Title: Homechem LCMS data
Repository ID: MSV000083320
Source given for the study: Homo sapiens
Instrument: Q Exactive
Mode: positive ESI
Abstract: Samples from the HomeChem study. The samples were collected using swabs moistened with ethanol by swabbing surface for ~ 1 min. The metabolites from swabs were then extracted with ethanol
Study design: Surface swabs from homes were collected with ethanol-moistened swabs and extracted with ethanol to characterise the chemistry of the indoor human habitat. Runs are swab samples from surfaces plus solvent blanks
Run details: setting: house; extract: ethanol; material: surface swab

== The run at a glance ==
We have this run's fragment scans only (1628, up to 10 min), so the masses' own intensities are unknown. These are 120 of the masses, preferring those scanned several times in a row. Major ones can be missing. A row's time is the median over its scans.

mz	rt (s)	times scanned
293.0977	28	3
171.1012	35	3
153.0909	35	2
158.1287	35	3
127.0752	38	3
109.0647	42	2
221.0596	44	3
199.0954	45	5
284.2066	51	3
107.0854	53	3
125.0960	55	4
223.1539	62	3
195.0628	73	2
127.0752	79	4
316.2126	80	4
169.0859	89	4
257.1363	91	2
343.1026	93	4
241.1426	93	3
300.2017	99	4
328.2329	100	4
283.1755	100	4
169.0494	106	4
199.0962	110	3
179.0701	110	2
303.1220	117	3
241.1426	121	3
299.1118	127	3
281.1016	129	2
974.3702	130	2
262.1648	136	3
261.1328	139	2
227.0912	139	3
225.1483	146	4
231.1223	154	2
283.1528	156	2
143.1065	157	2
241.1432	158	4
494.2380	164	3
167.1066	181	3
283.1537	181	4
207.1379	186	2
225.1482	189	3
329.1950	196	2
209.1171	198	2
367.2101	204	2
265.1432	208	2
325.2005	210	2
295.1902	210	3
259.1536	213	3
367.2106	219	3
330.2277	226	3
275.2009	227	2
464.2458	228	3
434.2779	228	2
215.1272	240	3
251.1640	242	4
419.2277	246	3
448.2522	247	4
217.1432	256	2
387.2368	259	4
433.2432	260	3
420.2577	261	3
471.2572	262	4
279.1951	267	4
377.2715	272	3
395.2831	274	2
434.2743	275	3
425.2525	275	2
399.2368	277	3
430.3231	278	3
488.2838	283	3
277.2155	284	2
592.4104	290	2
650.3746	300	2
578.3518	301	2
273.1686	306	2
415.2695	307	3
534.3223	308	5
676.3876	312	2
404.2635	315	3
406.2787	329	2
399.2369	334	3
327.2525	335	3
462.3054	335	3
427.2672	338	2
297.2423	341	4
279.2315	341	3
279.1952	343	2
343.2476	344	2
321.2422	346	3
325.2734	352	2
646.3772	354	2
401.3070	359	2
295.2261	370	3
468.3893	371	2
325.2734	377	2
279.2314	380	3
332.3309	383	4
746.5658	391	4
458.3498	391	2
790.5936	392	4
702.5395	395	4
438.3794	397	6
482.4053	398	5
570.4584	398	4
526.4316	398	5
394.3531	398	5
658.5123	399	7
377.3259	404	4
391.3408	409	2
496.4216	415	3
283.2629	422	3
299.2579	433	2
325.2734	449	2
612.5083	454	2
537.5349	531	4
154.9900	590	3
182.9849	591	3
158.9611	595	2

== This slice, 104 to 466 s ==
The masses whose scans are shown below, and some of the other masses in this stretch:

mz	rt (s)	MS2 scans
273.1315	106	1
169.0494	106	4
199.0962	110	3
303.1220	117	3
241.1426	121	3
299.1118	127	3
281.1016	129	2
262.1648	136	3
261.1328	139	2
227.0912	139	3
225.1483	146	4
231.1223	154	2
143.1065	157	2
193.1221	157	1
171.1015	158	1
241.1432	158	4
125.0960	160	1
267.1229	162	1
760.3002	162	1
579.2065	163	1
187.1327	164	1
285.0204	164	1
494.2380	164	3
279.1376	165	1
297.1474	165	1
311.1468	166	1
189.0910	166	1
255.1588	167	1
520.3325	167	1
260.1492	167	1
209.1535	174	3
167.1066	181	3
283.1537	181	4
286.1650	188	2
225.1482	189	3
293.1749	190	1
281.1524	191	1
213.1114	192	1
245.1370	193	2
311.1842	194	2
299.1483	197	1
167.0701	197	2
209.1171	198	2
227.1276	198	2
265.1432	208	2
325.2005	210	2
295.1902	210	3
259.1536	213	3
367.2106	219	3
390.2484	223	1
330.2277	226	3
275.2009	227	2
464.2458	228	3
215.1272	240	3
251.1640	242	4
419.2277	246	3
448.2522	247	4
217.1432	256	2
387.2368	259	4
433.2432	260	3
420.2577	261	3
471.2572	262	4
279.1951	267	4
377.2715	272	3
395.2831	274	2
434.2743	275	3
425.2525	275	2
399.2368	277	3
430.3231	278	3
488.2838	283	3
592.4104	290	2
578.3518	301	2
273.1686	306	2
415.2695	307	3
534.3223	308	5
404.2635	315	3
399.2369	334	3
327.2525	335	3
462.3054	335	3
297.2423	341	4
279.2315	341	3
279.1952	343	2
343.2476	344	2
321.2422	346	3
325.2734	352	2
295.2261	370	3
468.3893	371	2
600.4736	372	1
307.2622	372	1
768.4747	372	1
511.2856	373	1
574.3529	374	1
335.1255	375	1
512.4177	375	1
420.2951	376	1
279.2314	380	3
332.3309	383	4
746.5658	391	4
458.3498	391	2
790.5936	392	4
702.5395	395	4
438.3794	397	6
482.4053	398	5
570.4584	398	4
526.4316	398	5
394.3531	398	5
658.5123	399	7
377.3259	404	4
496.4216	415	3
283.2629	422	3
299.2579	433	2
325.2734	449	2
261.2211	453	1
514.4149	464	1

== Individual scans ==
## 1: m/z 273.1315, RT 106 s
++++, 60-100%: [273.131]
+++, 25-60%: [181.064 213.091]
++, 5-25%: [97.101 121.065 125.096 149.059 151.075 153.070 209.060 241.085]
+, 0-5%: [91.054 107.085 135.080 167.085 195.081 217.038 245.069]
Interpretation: By mass alone: 151.075 C9H11O2+, 121.065 C8H9O+, 107.085 C8H11+, 97.101 C7H13+, 91.054 C7H7+.

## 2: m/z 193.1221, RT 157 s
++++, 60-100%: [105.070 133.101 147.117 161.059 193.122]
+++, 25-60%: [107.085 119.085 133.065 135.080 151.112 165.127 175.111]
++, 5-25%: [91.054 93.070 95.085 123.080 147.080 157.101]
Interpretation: Composition C12H17O2+; not identified further.
Peaks:
- m/z 193.122 C12H17O2+ (precursor)
- m/z 175.111 C12H15O+ (loss of H2O)
- m/z 165.127 C11H17O+ (loss of CO)
- m/z 157.101 C12H13+ (loss of 2 H2O)
- m/z 151.112 C10H15O+ (loss of C2H2O)
- m/z 147.117 C11H15+ (loss of CH2O2)
- m/z 147.080 C10H11O+ (loss of C2H6O)
- m/z 133.101 C10H13+ (loss of C2H4O2)
- m/z 133.065 C9H9O+ (loss of C3H8O)
- m/z 119.085 C9H11+ (loss of C3H6O2)
- m/z 107.085 C8H11+ (loss of C4H6O2)
- m/z 105.070 C8H9+ (loss of C4H8O2)
- m/z 95.085 C7H11+ (loss of C5H6O2)
- m/z 93.070 C7H9+ (loss of C5H8O2)
- m/z 91.054 C7H7+ (loss of C5H10O2)

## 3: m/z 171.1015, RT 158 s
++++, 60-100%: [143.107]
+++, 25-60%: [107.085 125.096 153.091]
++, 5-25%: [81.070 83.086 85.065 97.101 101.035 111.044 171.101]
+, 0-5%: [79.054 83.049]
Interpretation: Composition C9H15O3+; not identified further.
Peaks:
- m/z 171.101 C9H15O3+ (precursor)
- m/z 153.091 C9H13O2+ (loss of H2O)
- m/z 143.107 C8H15O2+ (loss of CO)
- m/z 111.044 C6H7O2+ (loss of C3H8O)
- m/z 107.085 C8H11+ (loss of CH2O2 + H2O)
- m/z 97.101 C7H13+ (loss of C2H2O3)
- m/z 85.065 C5H9O+ (loss of C4H6O2)
- m/z 83.086 C6H11+ (loss of C3H4O3)
- m/z 83.049 C5H7O+ (loss of C4H8O2)
- m/z 81.070 C6H9+ (loss of C3H6O3)
- m/z 79.054 C6H7+ (loss of C3H8O3)

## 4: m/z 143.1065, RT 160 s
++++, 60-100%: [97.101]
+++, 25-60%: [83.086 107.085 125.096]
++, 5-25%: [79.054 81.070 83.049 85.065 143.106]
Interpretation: Composition C8H15O2+; not identified further.
Peaks:
- m/z 143.106 C8H15O2+ (precursor)
- m/z 107.085 C8H11+ (loss of 2 H2O)
- m/z 97.101 C7H13+ (loss of CH2O2)
- m/z 85.065 C5H9O+ (loss of C3H6O)
- m/z 83.086 C6H11+ (loss of C2H4O2)
- m/z 83.049 C5H7O+ (loss of C3H8O)
- m/z 81.070 C6H9+ (loss of C2H6O2)
- m/z 79.054 C6H7+

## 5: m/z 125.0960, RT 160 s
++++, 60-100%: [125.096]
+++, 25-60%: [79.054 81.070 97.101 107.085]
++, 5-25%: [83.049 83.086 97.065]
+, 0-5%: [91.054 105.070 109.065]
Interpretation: Composition C8H13O+; not identified further. Possibly formed in the source.
Peaks:
- m/z 109.065 C7H9O+ (loss of CH4)
- m/z 107.085 C8H11+ (loss of H2O)
- m/z 97.101 C7H13+ (loss of CO)
- m/z 97.065 C6H9O+ (loss of C2H4)
- m/z 91.054 C7H7+
- m/z 83.086 C6H11+ (loss of C2H2O)
- m/z 83.049 C5H7O+ (loss of C3H6)
- m/z 81.070 C6H9+ (loss of C2H4O)
- m/z 79.054 C6H7+ (loss of C2H6O)

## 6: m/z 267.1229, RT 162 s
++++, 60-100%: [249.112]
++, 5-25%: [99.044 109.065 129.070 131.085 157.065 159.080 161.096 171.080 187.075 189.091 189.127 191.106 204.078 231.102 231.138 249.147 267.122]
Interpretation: Likely formula C14H18O5 ([M+H]+, ion C14H19O5+).
Peaks:
- m/z 267.122 C14H19O5+ (precursor)
- m/z 249.112 C14H17O4+ (loss of H2O)
- m/z 231.102 C14H15O3+ (loss of 2 H2O)
- m/z 191.106 C12H15O2+ (loss of C2H4O3)
- m/z 189.127 C13H17O+ (loss of CH2O4)
- m/z 189.091 C12H13O2+ (loss of C2H6O3)
- m/z 187.075 C12H11O2+
- m/z 171.080 C12H11O+
- m/z 161.096 C11H13O+ (loss of C3H6O4)
- m/z 159.080 C11H11O+ (loss of C3H8O4)
- m/z 157.065 C11H9O+
- m/z 131.085 C10H11+ (loss of C4H8O5)
- m/z 129.070 C10H9+ (loss of C4H10O5)
- m/z 109.065 C7H9O+ (loss of C7H10O4)
- m/z 99.044 C5H7O2+ (loss of C9H12O3)

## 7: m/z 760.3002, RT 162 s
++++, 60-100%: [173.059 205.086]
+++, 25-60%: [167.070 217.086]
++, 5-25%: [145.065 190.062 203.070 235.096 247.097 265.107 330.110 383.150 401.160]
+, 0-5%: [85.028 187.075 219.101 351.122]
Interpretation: Putatively Eleutheroside E (C34H46O18, [M+NH4]+): COc1cc(C2OCC3C(c4cc(OC)c(OC5OC(CO)C(O)C(O)C5O)c(OC)c4)OCC23)cc(OC)c1OC1OC(CO)C(O)C(O)C1O Stereochemistry is not determined. Class: Lignans, neolignans and related compounds > Lignan glycosides.
Peaks:
- m/z 401.160 C22H25O7+
- m/z 351.122 C21H19O5+
- m/z 265.107 C14H17O5+
- m/z 247.097 C14H15O4+
- m/z 235.096 C13H15O4+
- m/z 219.101 C13H15O3+
- m/z 217.086 C13H13O3+
- m/z 205.086 C12H13O3+
- m/z 203.070 C12H11O3+
- m/z 190.062 C11H10O3+•
- m/z 173.059 C11H9O2+
- m/z 167.070 C9H11O3+

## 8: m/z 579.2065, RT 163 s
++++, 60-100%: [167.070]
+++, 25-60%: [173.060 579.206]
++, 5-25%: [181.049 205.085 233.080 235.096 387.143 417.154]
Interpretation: Composition C28H35O13+; not identified further. Class: Lignan glycosides.
Peaks:
- m/z 579.206 C28H35O13+ (precursor)
- m/z 417.154 C22H25O8+ (loss of C6H10O5)
- m/z 387.143 C21H23O7+ (loss of C7H12O6)
- m/z 235.096 C13H15O4+
- m/z 233.080 C13H13O4+
- m/z 205.085 C12H13O3+
- m/z 181.049 C9H9O4+
- m/z 173.060 C11H9O2+
- m/z 167.070 C9H11O3+

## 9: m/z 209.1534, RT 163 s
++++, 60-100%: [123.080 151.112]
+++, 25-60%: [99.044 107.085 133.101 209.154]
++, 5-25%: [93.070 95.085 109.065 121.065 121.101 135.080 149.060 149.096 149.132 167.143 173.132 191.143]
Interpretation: Composition C13H21O2+; not identified further.
Peaks:
- m/z 209.154 C13H21O2+ (precursor)
- m/z 191.143 C13H19O+ (loss of H2O)
- m/z 173.132 C13H17+ (loss of 2 H2O)
- m/z 167.143 C11H19O+ (loss of C2H2O)
- m/z 151.112 C10H15O+ (loss of C3H6O)
- m/z 149.132 C11H17+ (loss of C2H4O2)
- m/z 149.096 C10H13O+ (loss of C3H8O)
- m/z 133.101 C10H13+ (loss of C3H8O2)
- m/z 121.065 C8H9O+ (loss of C5H12O)
- m/z 109.065 C7H9O+ (loss of C6H12O)
- m/z 107.085 C8H11+ (loss of C5H10O2)
- m/z 99.044 C5H7O2+ (loss of C8H14)
- m/z 95.085 C7H11+ (loss of C6H10O2)
- m/z 93.070 C7H9+ (loss of C6H12O2)

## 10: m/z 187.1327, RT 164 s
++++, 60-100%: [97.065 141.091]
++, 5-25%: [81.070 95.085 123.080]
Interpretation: Likely formula C10H18O3 ([M+H]+, ion C10H19O3+).
Peaks:
- m/z 141.091 C8H13O2+ (loss of C2H6O)
- m/z 97.065 C6H9O+ (loss of C4H10O2)
- m/z 95.085 C7H11+ (loss of C3H8O3)
- m/z 81.070 C6H9+ (loss of C4H10O3)
Chance of each structure for C10H18O3 [M+H]+:
- 0.09 ethyl 3-(oxan-3-yl)propanoate, CCOC(=O)CCC1CCCOC1
- 0.04 ethyl 2-(2-methyloxan-4-yl)acetate, CCOC(=O)CC1CCOC(C)C1
- 0.87 not listed

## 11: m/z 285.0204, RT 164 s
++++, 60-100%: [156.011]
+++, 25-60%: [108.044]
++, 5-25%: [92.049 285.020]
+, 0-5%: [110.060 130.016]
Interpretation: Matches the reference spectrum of Sulfachloropyridazine. Formula C10H9ClN4O2S, ion [M+H]+, structure Nc1ccc(S(=O)(=O)Nc2ccc(Cl)nn2)cc1. Belongs to Benzene and substituted derivatives.
Peaks:
- m/z 285.020 C10H10ClN4O2S+ (precursor)
- m/z 156.011 C6H6NO2S+ (piece *S(=O)(=O)c1ccc(N)cc1)
- m/z 130.016 C4H5ClN3+ (piece *Nc1ccc(Cl)nn1)
- m/z 110.060 C6H8NO+ (loss of C4H2ClN3OS)
- m/z 108.044 C6H6NO+ (loss of C4H4ClN3OS)
- m/z 92.049 C6H6N+ (piece *c1ccc(N)cc1)

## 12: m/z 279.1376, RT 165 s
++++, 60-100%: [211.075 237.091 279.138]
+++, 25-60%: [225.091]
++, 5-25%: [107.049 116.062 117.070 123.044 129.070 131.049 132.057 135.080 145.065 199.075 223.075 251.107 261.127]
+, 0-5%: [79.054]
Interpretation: Composition C19H19O2+; not identified further.
Peaks:
- m/z 279.138 C19H19O2+ (precursor)
- m/z 261.127 C19H17O+ (loss of H2O)
- m/z 251.107 C17H15O2+ (loss of C2H4)
- m/z 237.091 C16H13O2+ (loss of C3H6)
- m/z 225.091 C15H13O2+ (loss of C4H6)
- m/z 223.075 C15H11O2+ (loss of C4H8)
- m/z 211.075 C14H11O2+ (loss of C5H8)
- m/z 199.075 C13H11O2+ (loss of C6H8)
- m/z 145.065 C10H9O+ (loss of C9H10O)
- m/z 132.057 C9H8O+•
- m/z 131.049 C9H7O+ (loss of C10H12O)
- m/z 129.070 C10H9+ (loss of C9H10O2)
- m/z 123.044 C7H7O2+ (loss of C12H12)
- m/z 117.070 C9H9+ (loss of C10H10O2)
- m/z 107.049 C7H7O+ (loss of C12H12O)
- m/z 79.054 C6H7+

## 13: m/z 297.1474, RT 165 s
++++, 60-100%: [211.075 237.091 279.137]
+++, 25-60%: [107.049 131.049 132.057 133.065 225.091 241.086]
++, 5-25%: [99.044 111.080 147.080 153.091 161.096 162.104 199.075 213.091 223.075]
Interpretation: Likely formula C19H20O3 ([M+H]+, ion C19H21O3+).
Peaks:
- m/z 279.137 C19H19O2+ (loss of H2O)
- m/z 241.086 C15H13O3+ (loss of C4H8)
- m/z 237.091 C16H13O2+ (loss of C3H8O)
- m/z 225.091 C15H13O2+ (loss of C4H8O)
- m/z 223.075 C15H11O2+ (loss of C4H10O)
- m/z 213.091 C14H13O2+ (loss of C5H8O)
- m/z 211.075 C14H11O2+ (loss of C5H10O)
- m/z 199.075 C13H11O2+ (loss of C6H10O)
- m/z 162.104 C11H14O+•
- m/z 161.096 C11H13O+ (loss of C8H8O2)
- m/z 153.091 C9H13O2+ (loss of C10H8O)
- m/z 147.080 C10H11O+ (loss of C9H10O2)
- m/z 133.065 C9H9O+ (loss of C10H12O2)
- m/z 132.057 C9H8O+•
- m/z 131.049 C9H7O+ (loss of C10H14O2)
- m/z 111.080 C7H11O+ (loss of C12H10O2)
- m/z 107.049 C7H7O+ (loss of C12H14O2)
- m/z 99.044 C5H7O2+ (loss of C14H14O)

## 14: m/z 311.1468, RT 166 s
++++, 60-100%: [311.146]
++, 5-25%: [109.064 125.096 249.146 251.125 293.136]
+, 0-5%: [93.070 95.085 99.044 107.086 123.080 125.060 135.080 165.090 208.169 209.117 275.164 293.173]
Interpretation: Likely formula C14H24O6 ([M+Na]+, ion C14H24NaO6+).
Peaks:
- m/z 311.146 C14H24NaO6+ (precursor)
- m/z 293.136 C14H22NaO5+ (loss of H2O)
- m/z 251.125 C12H20NaO4+ (loss of C2H4O2)
- m/z 249.146 C13H22NaO3+ (loss of CH2O3)
- m/z 209.117 C12H17O3+
- m/z 165.090 C10H13O2+
- m/z 125.060 C7H9O2+ (loss of C7H15NaO4)
- m/z 109.064 C7H9O+
- m/z 107.086 C8H11+
- m/z 99.044 C5H7O2+
- m/z 95.085 C7H11+
- m/z 93.070 C7H9+
Chance of each structure for C14H24O6 [M+Na]+:
- 0.27 3,10-dihydroxy-4,9-dimethyldodec-6-enedioic acid, CC(CC=CCC(C)C(O)CC(=O)O)C(O)CC(=O)O
- 0.73 not listed

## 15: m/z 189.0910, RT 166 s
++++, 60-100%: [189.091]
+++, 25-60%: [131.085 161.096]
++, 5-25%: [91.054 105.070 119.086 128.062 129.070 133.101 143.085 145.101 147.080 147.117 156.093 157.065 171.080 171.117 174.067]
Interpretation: Composition C12H13O2+; not identified further.
Peaks:
- m/z 189.091 C12H13O2+ (precursor)
- m/z 174.067 C11H10O2+•
- m/z 171.080 C12H11O+ (loss of H2O)
- m/z 161.096 C11H13O+ (loss of CO)
- m/z 157.065 C11H9O+ (loss of CH4O)
- m/z 147.080 C10H11O+ (loss of C2H2O)
- m/z 145.101 C11H13+ (loss of CO2)
- m/z 143.085 C11H11+ (loss of CH2O2)
- m/z 133.101 C10H13+ (loss of C2O2)
- m/z 131.085 C10H11+ (loss of C2H2O2)
- m/z 129.070 C10H9+ (loss of C2H4O2)
- m/z 128.062 C10H8+•
- m/z 119.086 C9H11+ (loss of C3H2O2)
- m/z 105.070 C8H9+ (loss of C4H4O2)
- m/z 91.054 C7H7+ (loss of C5H6O2)

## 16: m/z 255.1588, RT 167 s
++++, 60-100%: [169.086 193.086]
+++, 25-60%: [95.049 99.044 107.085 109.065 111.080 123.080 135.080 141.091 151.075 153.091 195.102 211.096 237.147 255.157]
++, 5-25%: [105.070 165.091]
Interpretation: Composition C14H23O4+; not identified further.
Peaks:
- m/z 255.157 C14H23O4+ (precursor)
- m/z 237.147 C14H21O3+ (loss of H2O)
- m/z 211.096 C11H15O4+ (loss of C3H8)
- m/z 195.102 C11H15O3+ (loss of C3H8O)
- m/z 193.086 C11H13O3+
- m/z 169.086 C9H13O3+ (loss of C5H10O)
- m/z 165.091 C10H13O2+ (loss of C4H10O2)
- m/z 153.091 C9H13O2+ (loss of C5H10O2)
- m/z 151.075 C9H11O2+ (loss of C5H12O2)
- m/z 141.091 C8H13O2+ (loss of C6H10O2)
- m/z 111.080 C7H11O+ (loss of C7H12O3)
- m/z 109.065 C7H9O+ (loss of C7H14O3)
- m/z 107.085 C8H11+ (loss of C6H12O4)
- m/z 105.070 C8H9+ (loss of C6H14O4)
- m/z 99.044 C5H7O2+ (loss of C9H16O2)
- m/z 95.049 C6H7O+ (loss of C8H16O3)

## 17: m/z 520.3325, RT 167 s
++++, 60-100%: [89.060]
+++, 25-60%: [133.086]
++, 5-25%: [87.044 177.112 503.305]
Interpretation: undecaethylene glycol, C22H46O12, [M+NH4]+, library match (level 2). SMILES OCCOCCOCCOCCOCCOCCOCCOCCOCCOCCOCCO. (Organooxygen compounds).
Peaks:
- m/z 503.305 C22H47O12+ (loss of NH3)
- m/z 177.112 C8H17O4+ (piece *CCOCCOCCOCCO)
- m/z 133.086 C6H13O3+ (piece *CCOCCOCCO)
- m/z 89.060 C4H9O2+ (piece *CCOCCO)
- m/z 87.044 C4H7O2+

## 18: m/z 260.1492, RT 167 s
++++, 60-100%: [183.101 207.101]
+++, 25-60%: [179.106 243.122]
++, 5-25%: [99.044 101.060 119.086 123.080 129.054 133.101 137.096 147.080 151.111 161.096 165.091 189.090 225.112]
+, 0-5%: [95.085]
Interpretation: Likely formula C12H18O5 ([M+NH4]+, ion C12H22NO5+).
Peaks:
- m/z 243.122 C12H19O5+ (loss of NH3)
- m/z 225.112 C12H17O4+ (loss of H2O + NH3)
- m/z 207.101 C12H15O3+ (loss of 2 H2O + NH3)
- m/z 189.090 C12H13O2+
- m/z 183.101 C10H15O3+ (loss of C2H7NO2)
- m/z 179.106 C11H15O2+
- m/z 165.091 C10H13O2+
- m/z 161.096 C11H13O+
- m/z 151.111 C10H15O+ (loss of C2H7NO4)
- m/z 147.080 C10H11O+
- m/z 137.096 C9H13O+ (loss of C3H9NO4)
- m/z 133.101 C10H13+
- m/z 129.054 C6H9O3+ (loss of C6H13NO2)
- m/z 119.086 C9H11+
- m/z 101.060 C5H9O2+ (loss of C7H13NO3)
- m/z 99.044 C5H7O2+ (loss of C7H15NO3)
- m/z 95.085 C7H11+ (loss of C5H11NO5)
Chance of each structure for C12H18O5 [M+NH4]+:
- 0.09 O=C(O)CC1CCC2OC3CC2(CCC3O)O1
- 0.04 8-hydroxy-2,7-dimethyldeca-2,4-dienedioic acid, CC(=CC=CCC(C)C(O)CC(=O)O)C(=O)O
- 0.87 not listed

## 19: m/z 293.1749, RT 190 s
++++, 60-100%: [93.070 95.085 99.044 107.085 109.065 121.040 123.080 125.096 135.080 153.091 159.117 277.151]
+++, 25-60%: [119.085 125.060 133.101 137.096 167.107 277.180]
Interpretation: Composition C17H25O4+; not identified further.
Peaks:
- m/z 167.107 C10H15O2+ (loss of C7H10O2)
- m/z 159.117 C12H15+ (loss of C5H10O4)
- m/z 153.091 C9H13O2+ (loss of C8H12O2)
- m/z 137.096 C9H13O+ (loss of C8H12O3)
- m/z 133.101 C10H13+ (loss of C7H12O4)
- m/z 125.060 C7H9O2+ (loss of C10H16O2)
- m/z 119.085 C9H11+ (loss of C8H14O4)
- m/z 109.065 C7H9O+ (loss of C10H16O3)
- m/z 107.085 C8H11+ (loss of C9H14O4)
- m/z 99.044 C5H7O2+ (loss of C12H18O2)
- m/z 95.085 C7H11+ (loss of C10H14O4)
- m/z 93.070 C7H9+

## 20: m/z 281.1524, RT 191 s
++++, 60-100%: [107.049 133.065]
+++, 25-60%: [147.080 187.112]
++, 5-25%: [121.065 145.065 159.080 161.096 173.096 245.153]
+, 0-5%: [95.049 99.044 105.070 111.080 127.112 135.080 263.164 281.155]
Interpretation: Composition C19H21O2+; not identified further.
Peaks:
- m/z 281.155 C19H21O2+ (precursor)
- m/z 187.112 C13H15O+ (loss of C6H6O)
- m/z 173.096 C12H13O+ (loss of C7H8O)
- m/z 161.096 C11H13O+ (loss of C8H8O)
- m/z 159.080 C11H11O+ (loss of C8H10O)
- m/z 147.080 C10H11O+ (loss of C9H10O)
- m/z 145.065 C10H9O+ (loss of C9H12O)
- m/z 133.065 C9H9O+ (loss of C10H12O)
- m/z 127.112 C8H15O+ (loss of C11H6O)
- m/z 121.065 C8H9O+ (loss of C11H12O)
- m/z 111.080 C7H11O+ (loss of C12H10O)
- m/z 107.049 C7H7O+ (loss of C12H14O)
- m/z 105.070 C8H9+ (loss of C11H12O2)
- m/z 99.044 C5H7O2+ (loss of C14H14)
- m/z 95.049 C6H7O+ (loss of C13H14O)

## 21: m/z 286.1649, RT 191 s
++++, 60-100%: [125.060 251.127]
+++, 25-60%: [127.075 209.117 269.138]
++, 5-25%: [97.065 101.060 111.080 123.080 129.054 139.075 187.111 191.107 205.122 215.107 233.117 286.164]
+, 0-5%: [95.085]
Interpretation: Composition C14H24NO5+; not identified further.
Peaks:
- m/z 286.164 C14H24NO5+ (precursor)
- m/z 269.138 C14H21O5+ (loss of NH3)
- m/z 251.127 C14H19O4+ (loss of H2O + NH3)
- m/z 233.117 C14H17O3+ (loss of 2 H2O + NH3)
- m/z 215.107 C14H15O2+
- m/z 209.117 C12H17O3+ (loss of C2H7NO2)
- m/z 205.122 C13H17O2+
- m/z 191.107 C12H15O2+
- m/z 187.111 C13H15O+
- m/z 139.075 C8H11O2+ (loss of C6H13NO3)
- m/z 129.054 C6H9O3+ (loss of C8H15NO2)
- m/z 127.075 C7H11O2+ (loss of C7H13NO3)
- m/z 125.060 C7H9O2+ (loss of C7H15NO3)
- m/z 111.080 C7H11O+ (loss of C7H13NO4)
- m/z 101.060 C5H9O2+ (loss of C9H15NO3)
- m/z 97.065 C6H9O+ (loss of C8H15NO4)
- m/z 95.085 C7H11+ (loss of C7H13NO5)

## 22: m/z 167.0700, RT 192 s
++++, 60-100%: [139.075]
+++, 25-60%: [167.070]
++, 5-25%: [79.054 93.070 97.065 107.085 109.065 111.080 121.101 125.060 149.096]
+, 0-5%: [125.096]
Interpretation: Composition C9H11O3+; not identified further.
Peaks:
- m/z 167.070 C9H11O3+ (precursor)
- m/z 139.075 C8H11O2+ (loss of CO)
- m/z 125.060 C7H9O2+ (loss of C2H2O)
- m/z 111.080 C7H11O+ (loss of C2O2)
- m/z 109.065 C7H9O+ (loss of C2H2O2)
- m/z 97.065 C6H9O+ (loss of C3H2O2)
- m/z 93.070 C7H9+ (loss of C2H2O3)
- m/z 79.054 C6H7+ (loss of C3H4O3)

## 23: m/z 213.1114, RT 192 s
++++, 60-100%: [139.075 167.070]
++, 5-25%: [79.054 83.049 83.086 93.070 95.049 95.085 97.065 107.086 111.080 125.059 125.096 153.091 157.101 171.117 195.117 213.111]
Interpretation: Composition C11H17O4+; not identified further.
Peaks:
- m/z 213.111 C11H17O4+ (precursor)
- m/z 167.070 C9H11O3+ (loss of C2H6O)
- m/z 153.091 C9H13O2+ (loss of C2H4O2)
- m/z 139.075 C8H11O2+ (loss of C3H6O2)
- m/z 125.059 C7H9O2+ (loss of C4H8O2)
- m/z 111.080 C7H11O+ (loss of C4H6O3)
- m/z 107.086 C8H11+ (loss of C3H6O4)
- m/z 97.065 C6H9O+ (loss of C5H8O3)
- m/z 95.085 C7H11+ (loss of C4H6O4)
- m/z 95.049 C6H7O+ (loss of C5H10O3)
- m/z 93.070 C7H9+ (loss of C4H8O4)
- m/z 83.086 C6H11+ (loss of C5H6O4)
- m/z 83.049 C5H7O+ (loss of C6H10O3)
- m/z 79.054 C6H7+ (loss of C5H10O4)

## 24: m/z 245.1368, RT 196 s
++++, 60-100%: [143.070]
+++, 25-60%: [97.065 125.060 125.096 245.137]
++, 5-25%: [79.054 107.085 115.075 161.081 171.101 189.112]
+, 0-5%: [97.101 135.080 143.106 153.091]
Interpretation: By mass alone: 171.101 C9H15O3+, 161.081 C7H13O4+, 143.070 C7H11O3+, 125.060 C7H9O2+, 115.075 C6H11O2+, 107.085 C8H11+, 97.065 C6H9O+, 79.054 C6H7+.

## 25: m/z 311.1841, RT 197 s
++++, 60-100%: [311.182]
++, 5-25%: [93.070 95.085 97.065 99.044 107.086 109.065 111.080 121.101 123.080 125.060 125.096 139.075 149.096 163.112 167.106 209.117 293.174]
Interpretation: Neutral losses: H2O to 293.174. Formula candidates: C17H27O5+, score 0.85. If C17H27O5+: assigned product ions: 293.174 C17H25O4+, 209.117 C12H17O3+, 167.106 C10H15O2+, 163.112 C11H15O+, 149.096 C10H13O+, 139.075 C8H11O2+, 125.060 C7H9O2+, 111.080 C7H11O+, 109.065 C7H9O+, 107.086 C8H11+, 99.044 C5H7O2+, 97.065 C6H9O+, 95.085 C7H11+, 93.070 C7H9+. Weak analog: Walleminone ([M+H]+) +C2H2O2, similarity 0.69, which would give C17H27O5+.

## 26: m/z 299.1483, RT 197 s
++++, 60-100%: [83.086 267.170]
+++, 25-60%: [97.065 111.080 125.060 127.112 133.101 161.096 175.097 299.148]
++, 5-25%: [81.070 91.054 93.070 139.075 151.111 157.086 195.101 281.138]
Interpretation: Ion formula probably C15H23O6+.
Peaks:
- m/z 299.148 C15H23O6+ (precursor)
- m/z 281.138 C15H21O5+ (loss of H2O)
- m/z 195.101 C11H15O3+ (loss of C4H8O3)
- m/z 175.097 C8H15O4+ (loss of C7H8O2)
- m/z 161.096 C11H13O+ (loss of C4H10O5)
- m/z 157.086 C8H13O3+ (loss of C7H10O3)
- m/z 151.111 C10H15O+ (loss of C5H8O5)
- m/z 139.075 C8H11O2+ (loss of C7H12O4)
- m/z 133.101 C10H13+ (loss of C5H10O6)
- m/z 127.112 C8H15O+ (loss of C7H8O5)
- m/z 125.060 C7H9O2+ (loss of C8H14O4)
- m/z 111.080 C7H11O+ (loss of C8H12O5)
- m/z 97.065 C6H9O+
- m/z 93.070 C7H9+
- m/z 91.054 C7H7+
- m/z 83.086 C6H11+
- m/z 81.070 C6H9+

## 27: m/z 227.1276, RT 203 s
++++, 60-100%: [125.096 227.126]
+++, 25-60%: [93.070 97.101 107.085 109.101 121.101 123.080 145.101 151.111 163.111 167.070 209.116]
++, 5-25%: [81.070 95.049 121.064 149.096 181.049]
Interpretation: Composition C12H19O4+; not identified further. This scan alone may not settle the call.
Peaks:
- m/z 227.126 C12H19O4+ (precursor)
- m/z 209.116 C12H17O3+ (loss of H2O)
- m/z 167.070 C9H11O3+ (loss of C3H8O)
- m/z 163.111 C11H15O+ (loss of CH2O2 + H2O)
- m/z 151.111 C10H15O+ (loss of C2H4O3)
- m/z 149.096 C10H13O+ (loss of C2H6O3)
- m/z 145.101 C11H13+
- m/z 121.064 C8H9O+ (loss of C4H10O3)
- m/z 109.101 C8H13+ (loss of C4H6O4)
- m/z 107.085 C8H11+ (loss of C4H8O4)
- m/z 97.101 C7H13+ (loss of C5H6O4)
- m/z 95.049 C6H7O+ (loss of C6H12O3)
- m/z 93.070 C7H9+ (loss of C5H10O4)
- m/z 81.070 C6H9+ (loss of C6H10O4)

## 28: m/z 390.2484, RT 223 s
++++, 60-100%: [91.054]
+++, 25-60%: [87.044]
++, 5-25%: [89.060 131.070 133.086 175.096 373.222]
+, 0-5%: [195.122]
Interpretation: [M+NH4]+ of C19H32O7, probably OCCOCCOCCOCCOCCOCCOCc1ccccc1. Class: Benzene and substituted derivatives.
Peaks:
- m/z 373.222 C19H33O7+ (loss of NH3)
- m/z 195.122 C8H19O5+ (piece *OCCOCCOCCOCCO)
- m/z 175.096 C8H15O4+
- m/z 133.086 C6H13O3+ (piece *CCOCCOCCO)
- m/z 131.070 C6H11O3+
- m/z 91.054 C7H7+ benzyl/tropylium
- m/z 89.060 C4H9O2+ (piece *CCOCCO)
- m/z 87.044 C4H7O2+
Chance of each structure for C19H32O7 [M+NH4]+:
- 0.74 OCCOCCOCCOCCOCCOCCOCc1ccccc1
- 0.26 not listed

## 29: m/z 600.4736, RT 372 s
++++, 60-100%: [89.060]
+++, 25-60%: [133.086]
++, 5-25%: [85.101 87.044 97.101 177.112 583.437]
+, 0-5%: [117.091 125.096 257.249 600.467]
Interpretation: By mass alone: 133.086 C6H13O3+, 97.101 C7H13+, 89.060 C4H9O2+, 87.044 C4H7O2+, 85.101 C6H13+. Often a marker: 133.086 (polyethylene glycol unit), 89.060 (polyethylene glycol unit); isomers are possible.

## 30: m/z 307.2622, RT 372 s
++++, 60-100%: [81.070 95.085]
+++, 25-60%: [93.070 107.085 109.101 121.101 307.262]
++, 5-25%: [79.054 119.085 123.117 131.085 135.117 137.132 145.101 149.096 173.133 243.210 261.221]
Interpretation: Likely formula C20H34O2 ([M+H]+, ion C20H35O2+). Class: Fatty Acyls.
Peaks:
- m/z 307.262 C20H35O2+ (precursor)
- m/z 261.221 C18H29O+ (loss of C2H6O)
- m/z 243.210 C18H27+
- m/z 149.096 C10H13O+ (loss of C10H22O)
- m/z 145.101 C11H13+
- m/z 137.132 C10H17+ (loss of C10H18O2)
- m/z 135.117 C10H15+ (loss of C10H20O2)
- m/z 131.085 C10H11+
- m/z 123.117 C9H15+ (loss of C11H20O2)
- m/z 119.085 C9H11+ (loss of C11H24O2)
- m/z 109.101 C8H13+ (loss of C12H22O2)
- m/z 107.085 C8H11+
- m/z 95.085 C7H11+
- m/z 93.070 C7H9+
- m/z 81.070 C6H9+
- m/z 79.054 C6H7+

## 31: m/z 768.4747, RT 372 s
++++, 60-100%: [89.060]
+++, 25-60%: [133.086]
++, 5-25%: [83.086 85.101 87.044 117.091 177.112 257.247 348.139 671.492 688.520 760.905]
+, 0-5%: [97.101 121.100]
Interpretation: Likely formula C34H70O15S ([M+NH4]+, ion C34H74NO15S+).
Peaks:
- m/z 671.492 C34H71O12+ (loss of H3NO3S)
- m/z 257.247 C16H33O2+
- m/z 177.112 C8H17O4+
- m/z 133.086 C6H13O3+
- m/z 117.091 C6H13O2+
- m/z 97.101 C7H13+
- m/z 89.060 C4H9O2+
- m/z 87.044 C4H7O2+
- m/z 85.101 C6H13+
- m/z 83.086 C6H11+
Chance of each structure for C34H70O15S [M+NH4]+:
- 0.47 CCCCCCCCCCCCOCCOCCOCCOCCOCCOCCOCCOCCOCCOCCOCCOS(=O)(=O)O
- 0.53 not listed

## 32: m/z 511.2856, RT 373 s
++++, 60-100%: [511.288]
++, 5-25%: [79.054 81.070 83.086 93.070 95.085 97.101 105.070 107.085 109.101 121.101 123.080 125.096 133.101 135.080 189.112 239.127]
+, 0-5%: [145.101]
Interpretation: Ion formula probably C25H44NaO9+. This ion alone may not settle the call.
Peaks:
- m/z 511.288 C25H44NaO9+ (precursor)
- m/z 239.127 C13H19O4+
- m/z 189.112 C9H17O4+
- m/z 145.101 C11H13+
- m/z 133.101 C10H13+
- m/z 109.101 C8H13+
- m/z 107.085 C8H11+
- m/z 105.070 C8H9+
- m/z 97.101 C7H13+
- m/z 95.085 C7H11+
- m/z 93.070 C7H9+
- m/z 83.086 C6H11+
- m/z 81.070 C6H9+
- m/z 79.054 C6H7+

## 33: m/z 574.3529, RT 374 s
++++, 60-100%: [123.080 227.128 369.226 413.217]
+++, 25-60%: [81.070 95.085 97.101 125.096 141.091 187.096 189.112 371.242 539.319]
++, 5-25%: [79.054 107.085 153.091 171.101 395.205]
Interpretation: By mass alone: 171.101 C9H15O3+, 153.091 C9H13O2+, 141.091 C8H13O2+, 107.085 C8H11+, 97.101 C7H13+, 95.085 C7H11+, 81.070 C6H9+, 79.054 C6H7+.

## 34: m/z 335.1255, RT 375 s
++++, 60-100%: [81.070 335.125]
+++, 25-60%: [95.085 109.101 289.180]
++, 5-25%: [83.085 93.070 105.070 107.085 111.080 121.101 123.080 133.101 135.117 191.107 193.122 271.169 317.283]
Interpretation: Ion formula probably C19H20NaO4+.
Peaks:
- m/z 335.125 C19H20NaO4+ (precursor)
- m/z 193.122 C12H17O2+ (loss of C7H3NaO2)
- m/z 191.107 C12H15O2+ (loss of C7H5NaO2)
- m/z 135.117 C10H15+
- m/z 133.101 C10H13+
- m/z 111.080 C7H11O+
- m/z 109.101 C8H13+
- m/z 107.085 C8H11+
- m/z 105.070 C8H9+
- m/z 95.085 C7H11+
- m/z 93.070 C7H9+
- m/z 83.085 C6H11+
- m/z 81.070 C6H9+

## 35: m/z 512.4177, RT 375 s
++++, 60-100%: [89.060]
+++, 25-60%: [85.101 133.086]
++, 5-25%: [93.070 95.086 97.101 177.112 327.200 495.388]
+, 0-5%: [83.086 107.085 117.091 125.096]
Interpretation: [M+NH4]+ of C26H54O8; a weak lead is Dodecylheptaglycol, CCCCCCCCCCCCOCCOCCOCCOCCOCCOCCOCCO or something close to it. Class: Organooxygen compounds.
Peaks:
- m/z 495.388 C26H55O8+ (loss of NH3)
- m/z 327.200 C14H31O8+ (loss of C12H27N)
- m/z 177.112 C8H17O4+
- m/z 133.086 C6H13O3+
- m/z 117.091 C6H13O2+
- m/z 107.085 C8H11+
- m/z 97.101 C7H13+
- m/z 95.086 C7H11+
- m/z 93.070 C7H9+
- m/z 89.060 C4H9O2+
- m/z 85.101 C6H13+
- m/z 83.086 C6H11+

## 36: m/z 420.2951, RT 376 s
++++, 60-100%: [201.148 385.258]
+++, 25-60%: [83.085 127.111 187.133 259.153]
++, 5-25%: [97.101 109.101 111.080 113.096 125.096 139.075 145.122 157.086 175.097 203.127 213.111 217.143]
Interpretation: Ion formula probably C21H42NO7+.
Peaks:
- m/z 385.258 C21H37O6+ (loss of H2O + NH3)
- m/z 259.153 C13H23O5+ (loss of C8H19NO2)
- m/z 217.143 C11H21O4+
- m/z 213.111 C11H17O4+
- m/z 203.127 C10H19O4+
- m/z 201.148 C11H21O3+
- m/z 187.133 C10H19O3+
- m/z 175.097 C8H15O4+
- m/z 157.086 C8H13O3+
- m/z 145.122 C8H17O2+
- m/z 139.075 C8H11O2+
- m/z 127.111 C8H15O+
- m/z 113.096 C7H13O+
- m/z 111.080 C7H11O+
- m/z 109.101 C8H13+
- m/z 97.101 C7H13+
- m/z 83.085 C6H11+

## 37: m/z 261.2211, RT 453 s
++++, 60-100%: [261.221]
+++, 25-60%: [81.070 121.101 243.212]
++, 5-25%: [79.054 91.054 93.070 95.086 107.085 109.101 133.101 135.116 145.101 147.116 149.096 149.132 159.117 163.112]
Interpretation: Composition C18H29O+; not identified further. Class: Fatty Acyls.
Peaks:
- m/z 261.221 C18H29O+ (precursor)
- m/z 163.112 C11H15O+ (loss of C7H14)
- m/z 159.117 C12H15+ (loss of C6H14O)
- m/z 149.132 C11H17+ (loss of C7H12O)
- m/z 149.096 C10H13O+ (loss of C8H16)
- m/z 147.116 C11H15+ (loss of C7H14O)
- m/z 145.101 C11H13+ (loss of C7H16O)
- m/z 135.116 C10H15+ (loss of C8H14O)
- m/z 133.101 C10H13+ (loss of C8H16O)
- m/z 109.101 C8H13+ (loss of C10H16O)
- m/z 107.085 C8H11+ (loss of C10H18O)
- m/z 95.086 C7H11+ (loss of C11H18O)
- m/z 93.070 C7H9+ (loss of C11H20O)
- m/z 91.054 C7H7+ (loss of C11H22O)
- m/z 81.070 C6H9+ (loss of C12H20O)
- m/z 79.054 C6H7+ (loss of C12H22O)

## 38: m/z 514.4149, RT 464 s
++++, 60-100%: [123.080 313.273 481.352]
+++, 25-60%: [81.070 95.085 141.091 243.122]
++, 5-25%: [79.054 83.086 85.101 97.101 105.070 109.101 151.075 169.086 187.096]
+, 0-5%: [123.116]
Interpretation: By mass alone: 169.086 C9H13O3+, 151.075 C9H11O2+, 141.091 C8H13O2+, 109.101 C8H13+, 105.070 C8H9+, 97.101 C7H13+, 95.085 C7H11+, 85.101 C6H13+, 83.086 C6H11+, 81.070 C6H9+, 79.054 C6H7+.

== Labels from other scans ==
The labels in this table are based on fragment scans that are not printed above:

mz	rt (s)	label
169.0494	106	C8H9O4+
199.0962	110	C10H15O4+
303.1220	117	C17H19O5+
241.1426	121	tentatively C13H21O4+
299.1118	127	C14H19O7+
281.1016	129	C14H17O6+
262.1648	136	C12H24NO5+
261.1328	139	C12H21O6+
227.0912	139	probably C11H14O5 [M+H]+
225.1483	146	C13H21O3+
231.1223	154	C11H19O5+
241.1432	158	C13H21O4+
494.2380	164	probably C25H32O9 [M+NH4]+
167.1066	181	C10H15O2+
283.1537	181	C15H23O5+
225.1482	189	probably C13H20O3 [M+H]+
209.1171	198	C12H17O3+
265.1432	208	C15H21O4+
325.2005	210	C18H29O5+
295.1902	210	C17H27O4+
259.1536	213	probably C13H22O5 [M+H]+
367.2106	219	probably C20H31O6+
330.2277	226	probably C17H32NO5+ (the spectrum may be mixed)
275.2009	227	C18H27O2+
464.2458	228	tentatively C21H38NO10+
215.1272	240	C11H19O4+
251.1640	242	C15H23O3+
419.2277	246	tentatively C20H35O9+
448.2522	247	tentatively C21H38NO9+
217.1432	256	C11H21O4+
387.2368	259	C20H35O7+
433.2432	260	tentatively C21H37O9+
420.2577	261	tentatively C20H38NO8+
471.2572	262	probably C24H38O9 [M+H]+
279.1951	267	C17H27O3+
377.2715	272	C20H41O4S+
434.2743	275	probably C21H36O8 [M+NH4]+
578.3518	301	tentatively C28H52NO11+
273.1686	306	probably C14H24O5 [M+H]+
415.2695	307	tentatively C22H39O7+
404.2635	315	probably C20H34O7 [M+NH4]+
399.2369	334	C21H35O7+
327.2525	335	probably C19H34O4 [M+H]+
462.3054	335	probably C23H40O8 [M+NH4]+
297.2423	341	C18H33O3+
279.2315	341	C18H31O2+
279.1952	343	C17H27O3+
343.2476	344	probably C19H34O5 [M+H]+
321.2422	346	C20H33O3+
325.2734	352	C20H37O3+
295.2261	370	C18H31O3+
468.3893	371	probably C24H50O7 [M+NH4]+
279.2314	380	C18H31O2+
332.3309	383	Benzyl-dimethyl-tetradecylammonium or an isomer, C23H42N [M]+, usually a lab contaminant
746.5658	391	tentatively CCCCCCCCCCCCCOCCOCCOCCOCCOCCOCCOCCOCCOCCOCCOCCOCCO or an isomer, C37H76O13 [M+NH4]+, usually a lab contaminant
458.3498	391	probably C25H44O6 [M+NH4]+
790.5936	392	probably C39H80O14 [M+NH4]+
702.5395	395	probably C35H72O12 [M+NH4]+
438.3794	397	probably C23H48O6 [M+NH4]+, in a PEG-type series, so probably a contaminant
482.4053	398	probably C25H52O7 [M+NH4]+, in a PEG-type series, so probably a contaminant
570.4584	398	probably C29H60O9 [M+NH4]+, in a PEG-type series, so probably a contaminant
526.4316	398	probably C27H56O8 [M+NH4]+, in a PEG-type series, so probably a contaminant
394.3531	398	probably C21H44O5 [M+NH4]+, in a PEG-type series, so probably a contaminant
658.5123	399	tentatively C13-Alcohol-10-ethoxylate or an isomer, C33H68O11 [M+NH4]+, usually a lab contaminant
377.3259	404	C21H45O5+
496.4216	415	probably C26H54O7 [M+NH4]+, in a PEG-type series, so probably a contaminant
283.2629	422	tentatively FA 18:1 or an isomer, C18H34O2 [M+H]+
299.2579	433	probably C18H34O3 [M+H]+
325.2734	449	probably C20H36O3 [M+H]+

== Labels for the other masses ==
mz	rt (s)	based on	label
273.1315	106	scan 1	unlabelled
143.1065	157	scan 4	C8H15O2+
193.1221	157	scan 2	C12H17O2+
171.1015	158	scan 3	C9H15O3+
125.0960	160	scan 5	C8H13O+
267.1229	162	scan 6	probably C14H18O5 [M+H]+
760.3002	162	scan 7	putatively Eleutheroside E or an isomer, C34H46O18 [M+NH4]+
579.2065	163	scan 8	C28H35O13+
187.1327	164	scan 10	probably C10H18O3 [M+H]+
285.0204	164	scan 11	putatively Sulfachloropyridazine, C10H9ClN4O2S [M+H]+, often an added standard
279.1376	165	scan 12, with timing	probably [M+H-H2O]+ of the molecule that gives 297.1474 (C19H20O3)
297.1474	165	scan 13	probably C19H20O3 [M+H]+
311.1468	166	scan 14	probably C14H24O6 [M+Na]+
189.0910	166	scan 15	C12H13O2+
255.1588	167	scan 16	C14H23O4+
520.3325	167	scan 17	putatively undecaethylene glycol, C22H46O12 [M+NH4]+, usually a lab contaminant
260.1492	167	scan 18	probably C12H18O5 [M+NH4]+
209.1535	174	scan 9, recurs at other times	C13H21O2+ (perhaps background, or a peak's tail)
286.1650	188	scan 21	C14H24NO5+
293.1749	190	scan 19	C17H25O4+
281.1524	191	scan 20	C19H21O2+
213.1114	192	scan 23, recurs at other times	C11H17O4+ (perhaps background, or a peak's tail)
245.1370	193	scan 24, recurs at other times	unlabelled (perhaps background, or a peak's tail)
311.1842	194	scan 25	unlabelled
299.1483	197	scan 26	tentatively C15H23O6+
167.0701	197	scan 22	C9H11O3+
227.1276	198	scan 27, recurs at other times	probably C12H19O4+ (perhaps background, or a peak's tail)
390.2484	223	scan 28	likely OCCOCCOCCOCCOCCOCCOCc1ccccc1, C19H32O7 [M+NH4]+, usually a lab contaminant
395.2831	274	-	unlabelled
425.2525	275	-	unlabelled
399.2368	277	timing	probably [M+H-H2O]+ of the molecule that gives 434.2743 (C21H36O8)
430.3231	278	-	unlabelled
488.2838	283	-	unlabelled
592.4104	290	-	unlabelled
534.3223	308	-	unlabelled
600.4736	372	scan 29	unlabelled
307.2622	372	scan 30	probably C20H34O2 [M+H]+
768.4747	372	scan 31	probably C34H70O15S [M+NH4]+
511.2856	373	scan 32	tentatively C25H44NaO9+
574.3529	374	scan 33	unlabelled
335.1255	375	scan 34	tentatively C19H20NaO4+
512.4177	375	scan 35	tentatively Dodecylheptaglycol or an isomer, C26H54O8 [M+NH4]+, usually a lab contaminant
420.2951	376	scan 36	tentatively C21H42NO7+
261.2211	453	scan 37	C18H29O+
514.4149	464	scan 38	unlabelled

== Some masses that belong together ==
- At 165 s, 2 masses probably come from one molecule, C19H20O3: 297.1474 [M+H]+ and 279.1376 [M+H-H2O]+.
- At 275 s, 2 masses probably come from one molecule, C21H36O8: 434.2743 [M+NH4]+ and 399.2368 [M+H-H2O]+.